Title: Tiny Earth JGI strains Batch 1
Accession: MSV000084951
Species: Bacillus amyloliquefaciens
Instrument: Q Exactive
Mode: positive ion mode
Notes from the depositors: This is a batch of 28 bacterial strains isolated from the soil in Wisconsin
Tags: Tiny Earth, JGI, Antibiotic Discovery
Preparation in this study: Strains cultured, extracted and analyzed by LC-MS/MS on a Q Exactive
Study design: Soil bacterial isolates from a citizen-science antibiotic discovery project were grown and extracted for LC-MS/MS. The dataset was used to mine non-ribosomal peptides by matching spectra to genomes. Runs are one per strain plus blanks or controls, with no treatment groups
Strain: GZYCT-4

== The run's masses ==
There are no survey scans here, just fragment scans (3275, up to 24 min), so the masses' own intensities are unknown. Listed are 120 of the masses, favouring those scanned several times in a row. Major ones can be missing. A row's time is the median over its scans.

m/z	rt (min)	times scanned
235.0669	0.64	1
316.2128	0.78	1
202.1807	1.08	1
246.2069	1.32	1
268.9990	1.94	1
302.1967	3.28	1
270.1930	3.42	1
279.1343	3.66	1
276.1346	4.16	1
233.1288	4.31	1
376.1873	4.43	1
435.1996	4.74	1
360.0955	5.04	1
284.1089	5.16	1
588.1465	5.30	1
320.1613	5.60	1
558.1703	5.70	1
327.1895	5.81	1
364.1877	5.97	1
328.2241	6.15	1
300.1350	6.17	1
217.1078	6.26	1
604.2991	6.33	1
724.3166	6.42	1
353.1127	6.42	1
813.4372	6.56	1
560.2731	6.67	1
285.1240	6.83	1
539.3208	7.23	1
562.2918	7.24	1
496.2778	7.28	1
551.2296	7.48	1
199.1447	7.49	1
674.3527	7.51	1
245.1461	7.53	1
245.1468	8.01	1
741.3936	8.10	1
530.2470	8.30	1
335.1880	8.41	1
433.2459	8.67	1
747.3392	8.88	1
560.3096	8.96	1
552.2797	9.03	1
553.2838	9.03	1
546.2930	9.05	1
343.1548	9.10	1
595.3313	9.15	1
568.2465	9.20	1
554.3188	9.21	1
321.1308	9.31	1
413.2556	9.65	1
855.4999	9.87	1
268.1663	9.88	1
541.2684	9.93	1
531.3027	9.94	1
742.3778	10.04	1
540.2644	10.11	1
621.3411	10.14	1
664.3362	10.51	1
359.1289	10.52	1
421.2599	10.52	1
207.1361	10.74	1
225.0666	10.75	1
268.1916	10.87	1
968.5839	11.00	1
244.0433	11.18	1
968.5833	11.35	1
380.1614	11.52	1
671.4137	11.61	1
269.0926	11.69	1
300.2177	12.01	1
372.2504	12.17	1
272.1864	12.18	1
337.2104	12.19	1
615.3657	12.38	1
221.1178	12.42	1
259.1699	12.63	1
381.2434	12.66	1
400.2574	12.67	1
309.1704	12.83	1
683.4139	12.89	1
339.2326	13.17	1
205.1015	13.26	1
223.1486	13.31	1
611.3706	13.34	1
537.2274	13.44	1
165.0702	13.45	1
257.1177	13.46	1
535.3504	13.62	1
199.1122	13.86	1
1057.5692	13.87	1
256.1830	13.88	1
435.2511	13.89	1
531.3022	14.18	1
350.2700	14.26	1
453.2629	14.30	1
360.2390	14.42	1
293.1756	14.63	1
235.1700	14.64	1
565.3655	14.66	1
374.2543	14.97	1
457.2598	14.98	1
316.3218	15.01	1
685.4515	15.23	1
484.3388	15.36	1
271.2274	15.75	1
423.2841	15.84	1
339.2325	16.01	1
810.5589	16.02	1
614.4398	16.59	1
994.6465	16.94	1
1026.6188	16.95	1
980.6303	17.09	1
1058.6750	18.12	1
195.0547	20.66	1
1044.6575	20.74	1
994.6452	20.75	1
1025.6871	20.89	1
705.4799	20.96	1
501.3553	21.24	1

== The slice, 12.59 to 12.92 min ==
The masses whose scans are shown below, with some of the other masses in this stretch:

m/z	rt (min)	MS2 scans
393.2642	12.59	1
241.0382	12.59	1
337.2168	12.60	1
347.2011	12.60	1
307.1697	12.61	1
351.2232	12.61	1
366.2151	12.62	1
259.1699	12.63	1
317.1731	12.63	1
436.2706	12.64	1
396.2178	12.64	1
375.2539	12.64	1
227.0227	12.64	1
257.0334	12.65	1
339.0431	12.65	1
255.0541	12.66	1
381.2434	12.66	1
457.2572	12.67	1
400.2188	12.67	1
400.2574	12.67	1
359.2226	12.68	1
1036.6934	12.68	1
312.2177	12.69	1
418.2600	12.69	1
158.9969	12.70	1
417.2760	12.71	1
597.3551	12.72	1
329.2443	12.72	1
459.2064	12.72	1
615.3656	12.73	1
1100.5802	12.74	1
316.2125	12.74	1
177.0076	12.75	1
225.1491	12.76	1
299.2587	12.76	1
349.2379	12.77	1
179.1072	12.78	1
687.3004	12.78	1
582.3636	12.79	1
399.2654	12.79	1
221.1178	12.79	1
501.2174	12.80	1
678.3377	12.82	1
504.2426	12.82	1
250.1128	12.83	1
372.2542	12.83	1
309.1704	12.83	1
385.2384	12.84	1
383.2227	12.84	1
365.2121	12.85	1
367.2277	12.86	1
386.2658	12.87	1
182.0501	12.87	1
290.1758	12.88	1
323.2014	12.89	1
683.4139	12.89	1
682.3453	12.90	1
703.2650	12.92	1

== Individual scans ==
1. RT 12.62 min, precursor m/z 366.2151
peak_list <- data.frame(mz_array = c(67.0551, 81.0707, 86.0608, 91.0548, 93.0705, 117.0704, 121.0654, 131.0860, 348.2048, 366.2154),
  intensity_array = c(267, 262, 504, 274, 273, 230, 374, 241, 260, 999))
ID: Mass differences fit H2O to 348.2048. By mass alone: 131.0860 C10H11+, 121.0654 C8H9O+, 117.0704 C9H9+, 93.0705 C7H9+, 91.0548 C7H7+, 86.0608 C4H8NO+, 81.0707 C6H9+.

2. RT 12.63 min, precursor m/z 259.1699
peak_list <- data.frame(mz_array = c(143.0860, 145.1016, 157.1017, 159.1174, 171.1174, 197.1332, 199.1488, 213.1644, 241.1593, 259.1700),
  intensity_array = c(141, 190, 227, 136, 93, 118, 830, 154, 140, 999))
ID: The ion is C17H23O2+. Confidence 1.00.
Fragment ions:
143.0860 C11H11+ loss of C6H12O2
145.1016 C11H13+ loss of C6H10O2
157.1017 C12H13+ loss of C5H10O2
159.1174 C12H15+ loss of C5H8O2
171.1174 C13H15+ loss of C4H8O2
197.1332 C15H17+ loss of C2H6O2
199.1488 C15H19+ loss of C2H4O2
213.1644 C16H21+ loss of CH2O2
241.1593 C17H21O+ loss of H2O
259.1700 C17H23O2+ precursor

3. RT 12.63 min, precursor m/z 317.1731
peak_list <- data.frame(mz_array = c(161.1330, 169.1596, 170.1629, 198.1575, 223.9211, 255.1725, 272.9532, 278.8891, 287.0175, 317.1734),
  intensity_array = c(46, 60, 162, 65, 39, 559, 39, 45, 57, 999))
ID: Ion formula probably C17H26NaO4+. Confidence 0.85.
Fragment ions:
161.1330 C12H17+ loss of C5H9NaO4
169.1596 C11H21O+ loss of C6H5NaO3
255.1725 C16H24NaO+ loss of CH2O3
317.1734 C17H26NaO4+ precursor

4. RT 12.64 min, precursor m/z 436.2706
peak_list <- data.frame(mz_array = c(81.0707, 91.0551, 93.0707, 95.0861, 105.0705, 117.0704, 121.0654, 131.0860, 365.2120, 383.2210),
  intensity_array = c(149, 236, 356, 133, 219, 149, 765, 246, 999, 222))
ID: Likely formula C24H34O6 ([M+NH4]+, ion C24H38NO6+). Confidence 0.93.
Fragment ions:
81.0707 C6H9+
91.0551 C7H7+
93.0707 C7H9+
95.0861 C7H11+
105.0705 C8H9+
117.0704 C9H9+
121.0654 C8H9O+
131.0860 C10H11+
365.2120 C24H29O3+

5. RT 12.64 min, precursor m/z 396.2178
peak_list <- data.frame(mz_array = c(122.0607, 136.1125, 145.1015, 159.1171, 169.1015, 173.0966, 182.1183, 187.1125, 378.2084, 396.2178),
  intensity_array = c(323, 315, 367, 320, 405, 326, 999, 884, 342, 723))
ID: The ion is C24H30NO4+. Confidence 0.99.
Fragment ions:
122.0607 C7H8NO+
136.1125 C9H14N+
145.1015 C11H13+
159.1171 C12H15+
169.1015 C13H13+
173.0966 C12H13O+
182.1183 C10H16NO2+
187.1125 C13H15O+
378.2084 C24H28NO3+ loss of H2O
396.2178 C24H30NO4+ precursor

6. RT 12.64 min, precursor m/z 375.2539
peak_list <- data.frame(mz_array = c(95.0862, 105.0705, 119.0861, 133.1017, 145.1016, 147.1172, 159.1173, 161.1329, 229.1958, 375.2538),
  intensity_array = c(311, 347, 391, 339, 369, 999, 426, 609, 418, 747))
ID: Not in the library, but it fragments like Bufalin (CC12CCC(O)CC1CCC1C2CCC2(C)C(c3ccc(=O)oc3)CCC12O) offset by -12.0000 = -C. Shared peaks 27, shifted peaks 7. Ion C23H35O4+, neutral C23H34O4. The formula is firmer than the structure.
Fragment ions:
95.0862 C7H11+
105.0705 C8H9+
119.0861 C9H11+
133.1017 C10H13+
145.1016 C11H13+
147.1172 C11H15+
159.1173 C12H15+
161.1329 C12H17+
375.2538 C23H35O4+ precursor

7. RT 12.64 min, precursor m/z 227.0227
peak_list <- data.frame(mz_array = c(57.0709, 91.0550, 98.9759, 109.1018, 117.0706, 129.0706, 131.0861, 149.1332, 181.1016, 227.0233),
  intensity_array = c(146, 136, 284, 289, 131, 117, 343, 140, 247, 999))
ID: By mass alone: 91.0550 C7H7+.

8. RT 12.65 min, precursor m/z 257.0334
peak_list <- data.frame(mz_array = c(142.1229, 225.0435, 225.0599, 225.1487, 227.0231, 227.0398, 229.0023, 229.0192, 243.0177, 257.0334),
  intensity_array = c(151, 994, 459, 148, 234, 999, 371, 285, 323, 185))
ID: Mass differences fit C2H4 to 229.0023, CH2O to 227.0231.

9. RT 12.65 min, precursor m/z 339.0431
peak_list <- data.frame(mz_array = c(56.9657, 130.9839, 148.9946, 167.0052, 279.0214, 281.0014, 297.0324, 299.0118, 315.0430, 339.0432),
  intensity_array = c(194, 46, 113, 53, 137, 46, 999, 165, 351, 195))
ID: Mass differences fit C2H2O to 297.0324, C2H4O2 to 279.0214.

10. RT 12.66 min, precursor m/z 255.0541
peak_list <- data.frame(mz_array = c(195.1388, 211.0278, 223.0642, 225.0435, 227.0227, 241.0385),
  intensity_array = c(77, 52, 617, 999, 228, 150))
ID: Likely siloxane background ion. Confidence 0.95.

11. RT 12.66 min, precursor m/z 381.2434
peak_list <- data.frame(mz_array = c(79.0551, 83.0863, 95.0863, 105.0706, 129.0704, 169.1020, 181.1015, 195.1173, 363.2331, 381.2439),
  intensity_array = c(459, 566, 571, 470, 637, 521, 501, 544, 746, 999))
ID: The ion is C25H33O3+. Confidence 0.98.
Fragment ions:
79.0551 C6H7+
83.0863 C6H11+
95.0863 C7H11+
105.0706 C8H9+
129.0704 C10H9+
169.1020 C13H13+
181.1015 C14H13+
195.1173 C15H15+ loss of C10H18O3
363.2331 C25H31O2+ loss of H2O
381.2439 C25H33O3+ precursor

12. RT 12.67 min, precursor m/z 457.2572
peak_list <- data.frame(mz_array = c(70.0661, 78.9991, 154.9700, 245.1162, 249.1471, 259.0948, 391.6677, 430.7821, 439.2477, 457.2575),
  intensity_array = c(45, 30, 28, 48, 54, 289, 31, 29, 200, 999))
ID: Mass differences fit H2O to 439.2477.

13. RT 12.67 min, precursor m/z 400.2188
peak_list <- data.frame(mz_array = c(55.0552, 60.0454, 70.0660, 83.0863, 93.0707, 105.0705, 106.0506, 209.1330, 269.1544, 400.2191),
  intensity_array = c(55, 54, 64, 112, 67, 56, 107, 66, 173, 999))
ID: By mass alone: 106.0506 C3H8NO3+, 105.0705 C8H9+, 93.0707 C7H9+, 83.0863 C6H11+.

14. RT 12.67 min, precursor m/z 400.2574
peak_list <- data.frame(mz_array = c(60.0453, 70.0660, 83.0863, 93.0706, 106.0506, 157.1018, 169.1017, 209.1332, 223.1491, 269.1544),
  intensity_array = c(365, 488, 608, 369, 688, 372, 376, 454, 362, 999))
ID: By mass alone: 169.1017 C13H13+, 157.1018 C12H13+, 106.0506 C3H8NO3+, 93.0706 C7H9+, 83.0863 C6H11+.

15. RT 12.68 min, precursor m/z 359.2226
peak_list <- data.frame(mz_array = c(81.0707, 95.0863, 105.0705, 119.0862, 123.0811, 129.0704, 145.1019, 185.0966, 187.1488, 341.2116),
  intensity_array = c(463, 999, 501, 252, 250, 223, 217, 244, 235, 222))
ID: The ion is C22H31O4+. Confidence 1.00.
Fragment ions:
81.0707 C6H9+
95.0863 C7H11+
105.0705 C8H9+
119.0862 C9H11+
123.0811 C8H11O+
129.0704 C10H9+
145.1019 C11H13+
185.0966 C13H13O+ loss of C9H18O3
187.1488 C14H19+ loss of C8H12O4
341.2116 C22H29O3+ loss of H2O
Chance of each structure:
Canrenoic acid, CC12CCC(=O)C=C1C=CC1C2CCC2(C)C1CCC2(O)CCC(=O)O as [M+H]+, p=0.14
17-hydroxy-E4-neuroprostane, CCC=CCC(O)C=CC1C(O)CC(=O)C1CC=CCC=CCCC(=O)O as [M+H-H2O]+, p=0.03
not listed, p=0.83

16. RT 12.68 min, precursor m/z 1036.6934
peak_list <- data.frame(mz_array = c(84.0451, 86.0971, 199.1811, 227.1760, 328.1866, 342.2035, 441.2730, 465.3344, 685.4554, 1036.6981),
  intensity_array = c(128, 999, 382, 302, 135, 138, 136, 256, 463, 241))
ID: Likely formula C53H93N7O13 ([M+H]+, ion C53H94N7O13+). Confidence 0.95. Class: Peptidomimetics.
Fragment ions:
84.0451 C4H6NO+
86.0971 C5H12N+
199.1811 C11H23N2O+
227.1760 C12H23N2O2+
328.1866 C13H24N6O4+•
342.2035 C16H28N3O5+
441.2730 C21H37N4O6+
1036.6981 C53H94N7O13+ precursor

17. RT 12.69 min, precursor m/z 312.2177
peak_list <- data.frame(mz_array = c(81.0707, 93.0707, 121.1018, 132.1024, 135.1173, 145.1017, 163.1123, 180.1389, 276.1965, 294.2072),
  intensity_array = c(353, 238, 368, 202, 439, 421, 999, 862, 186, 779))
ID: The ion is C17H30NO4+. Confidence 0.99.
Fragment ions:
81.0707 C6H9+
93.0707 C7H9+
121.1018 C9H13+ loss of C8H17NO4
132.1024 C6H14NO2+ loss of C11H16O2
135.1173 C10H15+ loss of C7H15NO4
145.1017 C11H13+
163.1123 C11H15O+ loss of C6H15NO3
180.1389 C11H18NO+ loss of C6H12O3
276.1965 C17H26NO2+ loss of 2 H2O
294.2072 C17H28NO3+ loss of H2O

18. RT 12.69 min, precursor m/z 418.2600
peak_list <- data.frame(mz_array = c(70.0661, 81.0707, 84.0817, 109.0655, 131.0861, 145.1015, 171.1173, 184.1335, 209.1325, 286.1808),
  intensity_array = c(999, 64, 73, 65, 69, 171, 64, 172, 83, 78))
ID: Ion formula probably C24H36NO5+. Confidence 0.73.
Fragment ions:
70.0661 C4H8N+
81.0707 C6H9+
84.0817 C5H10N+
109.0655 C7H9O+
131.0861 C10H11+
145.1015 C11H13+
171.1173 C13H15+
184.1335 C10H18NO2+
209.1325 C16H17+
286.1808 C18H24NO2+ loss of C6H12O3

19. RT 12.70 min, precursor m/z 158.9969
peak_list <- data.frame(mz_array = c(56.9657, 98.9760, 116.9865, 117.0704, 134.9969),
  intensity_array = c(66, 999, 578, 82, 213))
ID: Likely inorganic or metal-containing ion. Confidence 0.80.

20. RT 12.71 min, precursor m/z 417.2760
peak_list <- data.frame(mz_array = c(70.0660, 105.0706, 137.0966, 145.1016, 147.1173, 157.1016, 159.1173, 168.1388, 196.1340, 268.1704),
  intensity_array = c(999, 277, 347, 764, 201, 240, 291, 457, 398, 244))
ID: By mass alone: 168.1388 C10H18NO+, 159.1173 C12H15+, 157.1016 C12H13+, 147.1173 C11H15+, 145.1016 C11H13+, 137.0966 C9H13O+, 105.0706 C8H9+.

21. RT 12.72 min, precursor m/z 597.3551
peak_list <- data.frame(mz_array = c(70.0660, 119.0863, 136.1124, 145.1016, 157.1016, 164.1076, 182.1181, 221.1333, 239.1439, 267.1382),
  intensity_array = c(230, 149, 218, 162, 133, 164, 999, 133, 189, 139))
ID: Ion formula probably C34H49N2O7+. Confidence 0.63.
Fragment ions:
70.0660 C4H8N+
119.0863 C9H11+
136.1124 C9H14N+
145.1016 C11H13+
157.1016 C12H13+
164.1076 C10H14NO+
182.1181 C10H16NO2+
221.1333 C17H17+
239.1439 C17H19O+
267.1382 C18H19O2+

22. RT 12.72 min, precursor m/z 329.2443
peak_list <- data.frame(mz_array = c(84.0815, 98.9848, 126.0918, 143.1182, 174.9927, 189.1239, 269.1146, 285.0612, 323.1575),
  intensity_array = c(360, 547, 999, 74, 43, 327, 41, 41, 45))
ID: The ion is C17H33N2O4+. Another ion of the same compound would help confirm this. Confidence 0.93.
Fragment ions:
84.0815 C5H10N+
126.0918 C7H12NO+
143.1182 C7H15N2O+ loss of C10H18O3
189.1239 C8H17N2O3+ loss of C9H16O

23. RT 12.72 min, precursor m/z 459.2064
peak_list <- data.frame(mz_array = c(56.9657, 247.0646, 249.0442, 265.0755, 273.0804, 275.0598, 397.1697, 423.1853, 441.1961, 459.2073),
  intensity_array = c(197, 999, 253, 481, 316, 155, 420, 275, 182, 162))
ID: Mass differences fit H2O to 441.1961, 2 H2O to 423.1853.

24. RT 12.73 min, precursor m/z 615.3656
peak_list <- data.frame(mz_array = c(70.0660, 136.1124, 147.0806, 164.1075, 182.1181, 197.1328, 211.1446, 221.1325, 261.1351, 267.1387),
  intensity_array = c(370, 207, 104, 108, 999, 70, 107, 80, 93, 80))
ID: By mass alone: 164.1075 C10H14NO+, 147.0806 C10H11O+, 136.1124 C9H14N+.

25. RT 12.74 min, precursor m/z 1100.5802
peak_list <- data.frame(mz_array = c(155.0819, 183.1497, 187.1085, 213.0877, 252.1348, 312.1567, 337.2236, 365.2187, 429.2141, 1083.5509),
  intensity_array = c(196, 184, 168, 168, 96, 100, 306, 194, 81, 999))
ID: The ion is C55H78N11O13+. This scan alone may not settle the call. Confidence 0.96.
Fragment ions:
155.0819 C7H11N2O2+
183.1497 C10H19N2O+
187.1085 C8H15N2O3+
213.0877 C9H13N2O4+
252.1348 C12H18N3O3+
312.1567 C14H22N3O5+

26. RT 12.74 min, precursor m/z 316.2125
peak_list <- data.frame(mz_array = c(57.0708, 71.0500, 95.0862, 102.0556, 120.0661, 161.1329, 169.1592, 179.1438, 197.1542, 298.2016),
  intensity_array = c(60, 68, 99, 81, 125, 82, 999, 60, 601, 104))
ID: Likely formula C16H29NO5 ([M+H]+, ion C16H30NO5+). Confidence 1.00.
Fragment ions:
57.0708 C4H9+
71.0500 C4H7O+
95.0862 C7H11+
102.0556 C4H8NO2+
120.0661 C4H10NO3+ loss of C12H20O2
161.1329 C12H17+
169.1592 C11H21O+ loss of C5H9NO4
179.1438 C12H19O+ loss of C4H11NO4
197.1542 C12H21O2+ loss of C4H9NO3
298.2016 C16H28NO4+ loss of H2O

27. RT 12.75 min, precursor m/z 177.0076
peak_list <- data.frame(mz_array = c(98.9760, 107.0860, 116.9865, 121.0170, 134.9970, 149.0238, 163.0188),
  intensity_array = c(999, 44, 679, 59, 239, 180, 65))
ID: Likely calcium adduct ion: CaC4H9O5+. Confidence 0.91.

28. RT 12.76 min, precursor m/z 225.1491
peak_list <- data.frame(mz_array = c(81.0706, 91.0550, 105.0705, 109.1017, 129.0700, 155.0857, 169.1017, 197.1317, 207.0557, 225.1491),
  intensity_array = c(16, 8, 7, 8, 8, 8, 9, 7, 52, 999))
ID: Likely formula C13H20O3 ([M+H]+, ion C13H21O3+). Confidence 0.91.
Fragment ions:
81.0706 C6H9+ loss of C7H12O3
91.0550 C7H7+ loss of C6H14O3
105.0705 C8H9+ loss of C5H12O3
109.1017 C8H13+ loss of C5H8O3
129.0700 C10H9+
155.0857 C12H11+
225.1491 C13H21O3+ precursor

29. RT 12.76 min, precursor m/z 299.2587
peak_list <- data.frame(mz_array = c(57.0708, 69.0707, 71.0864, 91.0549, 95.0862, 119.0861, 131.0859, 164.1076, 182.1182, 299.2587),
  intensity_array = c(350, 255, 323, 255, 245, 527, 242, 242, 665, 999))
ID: The ion is C18H35O3+. Confidence 0.92.
Fragment ions:
57.0708 C4H9+
69.0707 C5H9+
71.0864 C5H11+
91.0549 C7H7+
95.0862 C7H11+
119.0861 C9H11+
131.0859 C10H11+
299.2587 C18H35O3+ precursor

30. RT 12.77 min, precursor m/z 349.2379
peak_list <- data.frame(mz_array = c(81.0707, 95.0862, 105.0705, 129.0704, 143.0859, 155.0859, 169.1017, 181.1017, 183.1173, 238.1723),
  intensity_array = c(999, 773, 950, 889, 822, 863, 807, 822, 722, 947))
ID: The ion is C21H33O4+. Confidence 0.99.
Fragment ions:
81.0707 C6H9+
95.0862 C7H11+
105.0705 C8H9+
129.0704 C10H9+
143.0859 C11H11+
155.0859 C12H11+
169.1017 C13H13+
181.1017 C14H13+
183.1173 C14H15+
238.1723 C18H22+•

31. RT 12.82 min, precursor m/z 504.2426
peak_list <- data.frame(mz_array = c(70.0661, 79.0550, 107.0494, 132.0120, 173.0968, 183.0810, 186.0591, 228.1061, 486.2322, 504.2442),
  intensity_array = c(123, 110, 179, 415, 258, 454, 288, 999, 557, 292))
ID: Formula only (level 4): ion C27H38NO6S+; adduct uncertain.
Fragment ions:
70.0661 C4H8N+
79.0550 C6H7+
107.0494 C7H7O+
132.0120 C4H6NO2S+
173.0968 C12H13O+
183.0810 C13H11O+
186.0591 C8H12NO2S+
228.1061 C11H18NO2S+
486.2322 C27H36NO5S+ loss of H2O
504.2442 C27H38NO6S+ precursor

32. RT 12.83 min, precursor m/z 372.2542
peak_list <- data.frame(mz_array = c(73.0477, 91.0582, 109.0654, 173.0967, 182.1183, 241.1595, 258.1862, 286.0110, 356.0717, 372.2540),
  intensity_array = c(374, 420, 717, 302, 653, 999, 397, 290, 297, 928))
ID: Ion formula probably C23H34NO3+. Confidence 0.85.
Fragment ions:
109.0654 C7H9O+
173.0967 C12H13O+ loss of C11H21NO2
182.1183 C10H16NO2+ loss of C13H18O
241.1595 C17H21O+ loss of C6H13NO2
258.1862 C17H24NO+ loss of C6H10O2
372.2540 C23H34NO3+ precursor

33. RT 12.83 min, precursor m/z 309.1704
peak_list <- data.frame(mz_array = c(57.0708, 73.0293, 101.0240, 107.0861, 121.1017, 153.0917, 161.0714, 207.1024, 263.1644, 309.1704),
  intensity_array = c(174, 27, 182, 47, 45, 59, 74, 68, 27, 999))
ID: The ion is C17H25O5+. Confidence 1.00.
Fragment ions:
57.0708 C4H9+
73.0293 C3H5O2+
101.0240 C4H5O3+
107.0861 C8H11+
121.1017 C9H13+ loss of C8H12O5
153.0917 C9H13O2+ loss of C8H12O3
207.1024 C12H15O3+ loss of C5H10O2
263.1644 C16H23O3+ loss of CH2O2
309.1704 C17H25O5+ precursor

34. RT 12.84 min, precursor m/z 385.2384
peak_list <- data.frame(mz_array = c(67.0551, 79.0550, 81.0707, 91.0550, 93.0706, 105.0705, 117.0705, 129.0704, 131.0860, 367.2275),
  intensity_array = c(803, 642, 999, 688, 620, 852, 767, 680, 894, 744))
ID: The ion is C24H33O4+. Confidence 1.00.
Fragment ions:
67.0551 C5H7+
79.0550 C6H7+
81.0707 C6H9+
91.0550 C7H7+
93.0706 C7H9+
105.0705 C8H9+
117.0705 C9H9+
129.0704 C10H9+
131.0860 C10H11+
367.2275 C24H31O3+ loss of H2O

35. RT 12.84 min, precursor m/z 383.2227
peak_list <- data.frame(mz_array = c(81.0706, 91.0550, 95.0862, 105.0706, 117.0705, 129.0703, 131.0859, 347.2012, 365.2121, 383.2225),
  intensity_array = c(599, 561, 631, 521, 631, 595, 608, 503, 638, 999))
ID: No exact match. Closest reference: Bufarenogin, CC12CCC(O)CC1CCC1C2C(=O)C(O)C2(C)C(c3ccc(=O)oc3)CCC12O ([M+H]+ 417.2272), shifted by -34.0055 (-H2O2). 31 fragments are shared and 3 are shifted. That gives C24H30O4 ([M+H]+). Treat the relationship as a lead only.
Fragment ions:
81.0706 C6H9+
91.0550 C7H7+
95.0862 C7H11+
105.0706 C8H9+
117.0705 C9H9+
129.0703 C10H9+
131.0859 C10H11+
365.2121 C24H29O3+ loss of H2O
383.2225 C24H31O4+ precursor

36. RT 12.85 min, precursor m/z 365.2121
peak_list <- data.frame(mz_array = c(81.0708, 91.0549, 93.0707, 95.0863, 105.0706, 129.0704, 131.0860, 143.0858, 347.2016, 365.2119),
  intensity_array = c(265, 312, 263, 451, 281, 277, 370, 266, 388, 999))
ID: The ion is C24H29O3+. Confidence 1.00.
Fragment ions:
81.0708 C6H9+
91.0549 C7H7+
93.0707 C7H9+
95.0863 C7H11+
105.0706 C8H9+
129.0704 C10H9+
131.0860 C10H11+
143.0858 C11H11+
347.2016 C24H27O2+ loss of H2O
365.2119 C24H29O3+ precursor

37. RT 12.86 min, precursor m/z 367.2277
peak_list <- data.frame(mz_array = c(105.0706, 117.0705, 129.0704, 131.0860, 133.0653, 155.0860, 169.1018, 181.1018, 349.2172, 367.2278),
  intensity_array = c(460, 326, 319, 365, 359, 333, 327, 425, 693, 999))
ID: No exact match. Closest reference: Iloprost, CC#CCC(C)C(O)C=CC1C(O)CC2CC(=CCCCC(=O)O)CC21 ([M+H-2H2O]+ 325.2162), shifted by +42.0106 (+C2H2O). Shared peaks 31, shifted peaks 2. That gives C24H31O3+. The scaffold is a hypothesis.
Fragment ions:
105.0706 C8H9+
117.0705 C9H9+
129.0704 C10H9+
131.0860 C10H11+
133.0653 C9H9O+
155.0860 C12H11+
169.1018 C13H13+ loss of C11H18O3
181.1018 C14H13+ loss of C10H18O3
349.2172 C24H29O2+ loss of H2O
367.2278 C24H31O3+ precursor

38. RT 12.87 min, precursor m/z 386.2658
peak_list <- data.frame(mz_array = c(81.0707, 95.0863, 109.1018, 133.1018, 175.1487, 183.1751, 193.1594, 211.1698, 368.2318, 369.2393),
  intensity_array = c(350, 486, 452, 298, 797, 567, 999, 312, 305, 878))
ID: Ion formula probably C19H36N3O5+. Confidence 0.81.
Fragment ions:
81.0707 C6H9+
95.0863 C7H11+
109.1018 C8H13+
133.1018 C10H13+
175.1487 C13H19+
183.1751 C12H23O+
193.1594 C13H21O+ loss of C6H15N3O4
211.1698 C13H23O2+ loss of C6H13N3O3
368.2318 C19H32N2O5+•
369.2393 C19H33N2O5+ loss of NH3

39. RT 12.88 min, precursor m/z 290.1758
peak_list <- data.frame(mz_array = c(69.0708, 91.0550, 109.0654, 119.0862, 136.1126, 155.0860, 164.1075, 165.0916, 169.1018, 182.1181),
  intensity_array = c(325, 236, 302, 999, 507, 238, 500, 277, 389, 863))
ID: The ion is C17H24NO3+. Confidence 0.99.
Fragment ions:
69.0708 C5H9+
91.0550 C7H7+ loss of C10H17NO3
109.0654 C7H9O+ loss of C10H15NO2
119.0862 C9H11+ loss of C8H13NO3
136.1126 C9H14N+ loss of C8H10O3
155.0860 C12H11+ loss of C5H13NO3
164.1075 C10H14NO+ loss of C7H10O2
165.0916 C10H13O2+ loss of C7H11NO
169.1018 C13H13+ loss of C4H11NO3
182.1181 C10H16NO2+ loss of C7H8O

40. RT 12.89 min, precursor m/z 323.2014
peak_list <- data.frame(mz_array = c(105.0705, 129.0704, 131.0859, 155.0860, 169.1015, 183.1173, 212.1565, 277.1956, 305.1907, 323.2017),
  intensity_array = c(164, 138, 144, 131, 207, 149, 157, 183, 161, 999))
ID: The ion is C22H27O2+. Confidence 0.99.
Fragment ions:
105.0705 C8H9+
129.0704 C10H9+ loss of C12H18O2
131.0859 C10H11+ loss of C12H16O2
155.0860 C12H11+ loss of C10H16O2
169.1015 C13H13+ loss of C9H14O2
183.1173 C14H15+ loss of C8H12O2
212.1565 C16H20+•
277.1956 C21H25+ loss of CH2O2
305.1907 C22H25O+ loss of H2O
323.2017 C22H27O2+ precursor

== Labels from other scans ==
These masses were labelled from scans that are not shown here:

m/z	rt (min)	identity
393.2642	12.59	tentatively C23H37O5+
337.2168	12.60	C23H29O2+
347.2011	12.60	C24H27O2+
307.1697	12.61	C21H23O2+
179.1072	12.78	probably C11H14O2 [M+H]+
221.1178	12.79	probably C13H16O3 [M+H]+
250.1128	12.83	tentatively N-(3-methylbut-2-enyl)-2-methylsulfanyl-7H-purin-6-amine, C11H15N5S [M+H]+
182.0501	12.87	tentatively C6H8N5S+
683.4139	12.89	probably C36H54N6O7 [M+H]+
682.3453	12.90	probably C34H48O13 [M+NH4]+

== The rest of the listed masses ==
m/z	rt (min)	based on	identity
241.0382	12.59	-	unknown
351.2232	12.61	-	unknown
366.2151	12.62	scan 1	unknown
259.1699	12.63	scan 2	C17H23O2+
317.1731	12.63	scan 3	tentatively C17H26NaO4+
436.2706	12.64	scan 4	probably C24H34O6 [M+NH4]+
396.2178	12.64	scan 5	C24H30NO4+
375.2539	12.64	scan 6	C23H35O4+
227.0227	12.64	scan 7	unknown
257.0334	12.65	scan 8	unknown
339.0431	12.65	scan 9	unknown
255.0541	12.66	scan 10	probably a siloxane background ion
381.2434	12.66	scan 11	C25H33O3+
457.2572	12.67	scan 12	unknown
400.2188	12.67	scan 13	unknown
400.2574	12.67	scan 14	unknown
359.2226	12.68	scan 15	C22H31O4+
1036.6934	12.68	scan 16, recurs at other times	probably C53H93N7O13 [M+H]+ (perhaps background, or a peak's tail)
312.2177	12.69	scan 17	C17H30NO4+
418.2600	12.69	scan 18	tentatively C24H36NO5+
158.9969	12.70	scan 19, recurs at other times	probably an inorganic or metal-containing ion (perhaps background, or a peak's tail)
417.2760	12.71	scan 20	unknown
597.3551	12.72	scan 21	tentatively C34H49N2O7+
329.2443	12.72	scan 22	probably C17H33N2O4+
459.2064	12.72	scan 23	unknown
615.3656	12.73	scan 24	unknown
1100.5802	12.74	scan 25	probably C55H78N11O13+
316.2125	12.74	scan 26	probably C16H29NO5 [M+H]+
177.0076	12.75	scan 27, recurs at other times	probably a calcium adduct ion (perhaps background, or a peak's tail)
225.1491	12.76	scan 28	probably C13H20O3 [M+H]+
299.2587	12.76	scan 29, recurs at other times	C18H35O3+ (perhaps background, or a peak's tail)
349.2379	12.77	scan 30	C21H33O4+
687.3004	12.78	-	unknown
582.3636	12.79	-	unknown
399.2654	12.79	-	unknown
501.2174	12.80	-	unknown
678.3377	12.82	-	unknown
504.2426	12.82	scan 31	C27H38NO6S+
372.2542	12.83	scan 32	tentatively C23H34NO3+
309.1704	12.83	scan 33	C17H25O5+
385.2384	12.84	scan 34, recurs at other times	C24H33O4+ (perhaps background, or a peak's tail)
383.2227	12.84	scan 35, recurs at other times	probably C24H30O4 [M+H]+ (perhaps background, or a peak's tail)
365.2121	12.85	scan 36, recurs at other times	C24H29O3+ (perhaps background, or a peak's tail)
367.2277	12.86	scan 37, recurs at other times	C24H31O3+ (perhaps background, or a peak's tail)
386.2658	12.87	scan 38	tentatively C19H36N3O5+
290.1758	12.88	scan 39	C17H24NO3+
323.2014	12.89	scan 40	C22H27O2+
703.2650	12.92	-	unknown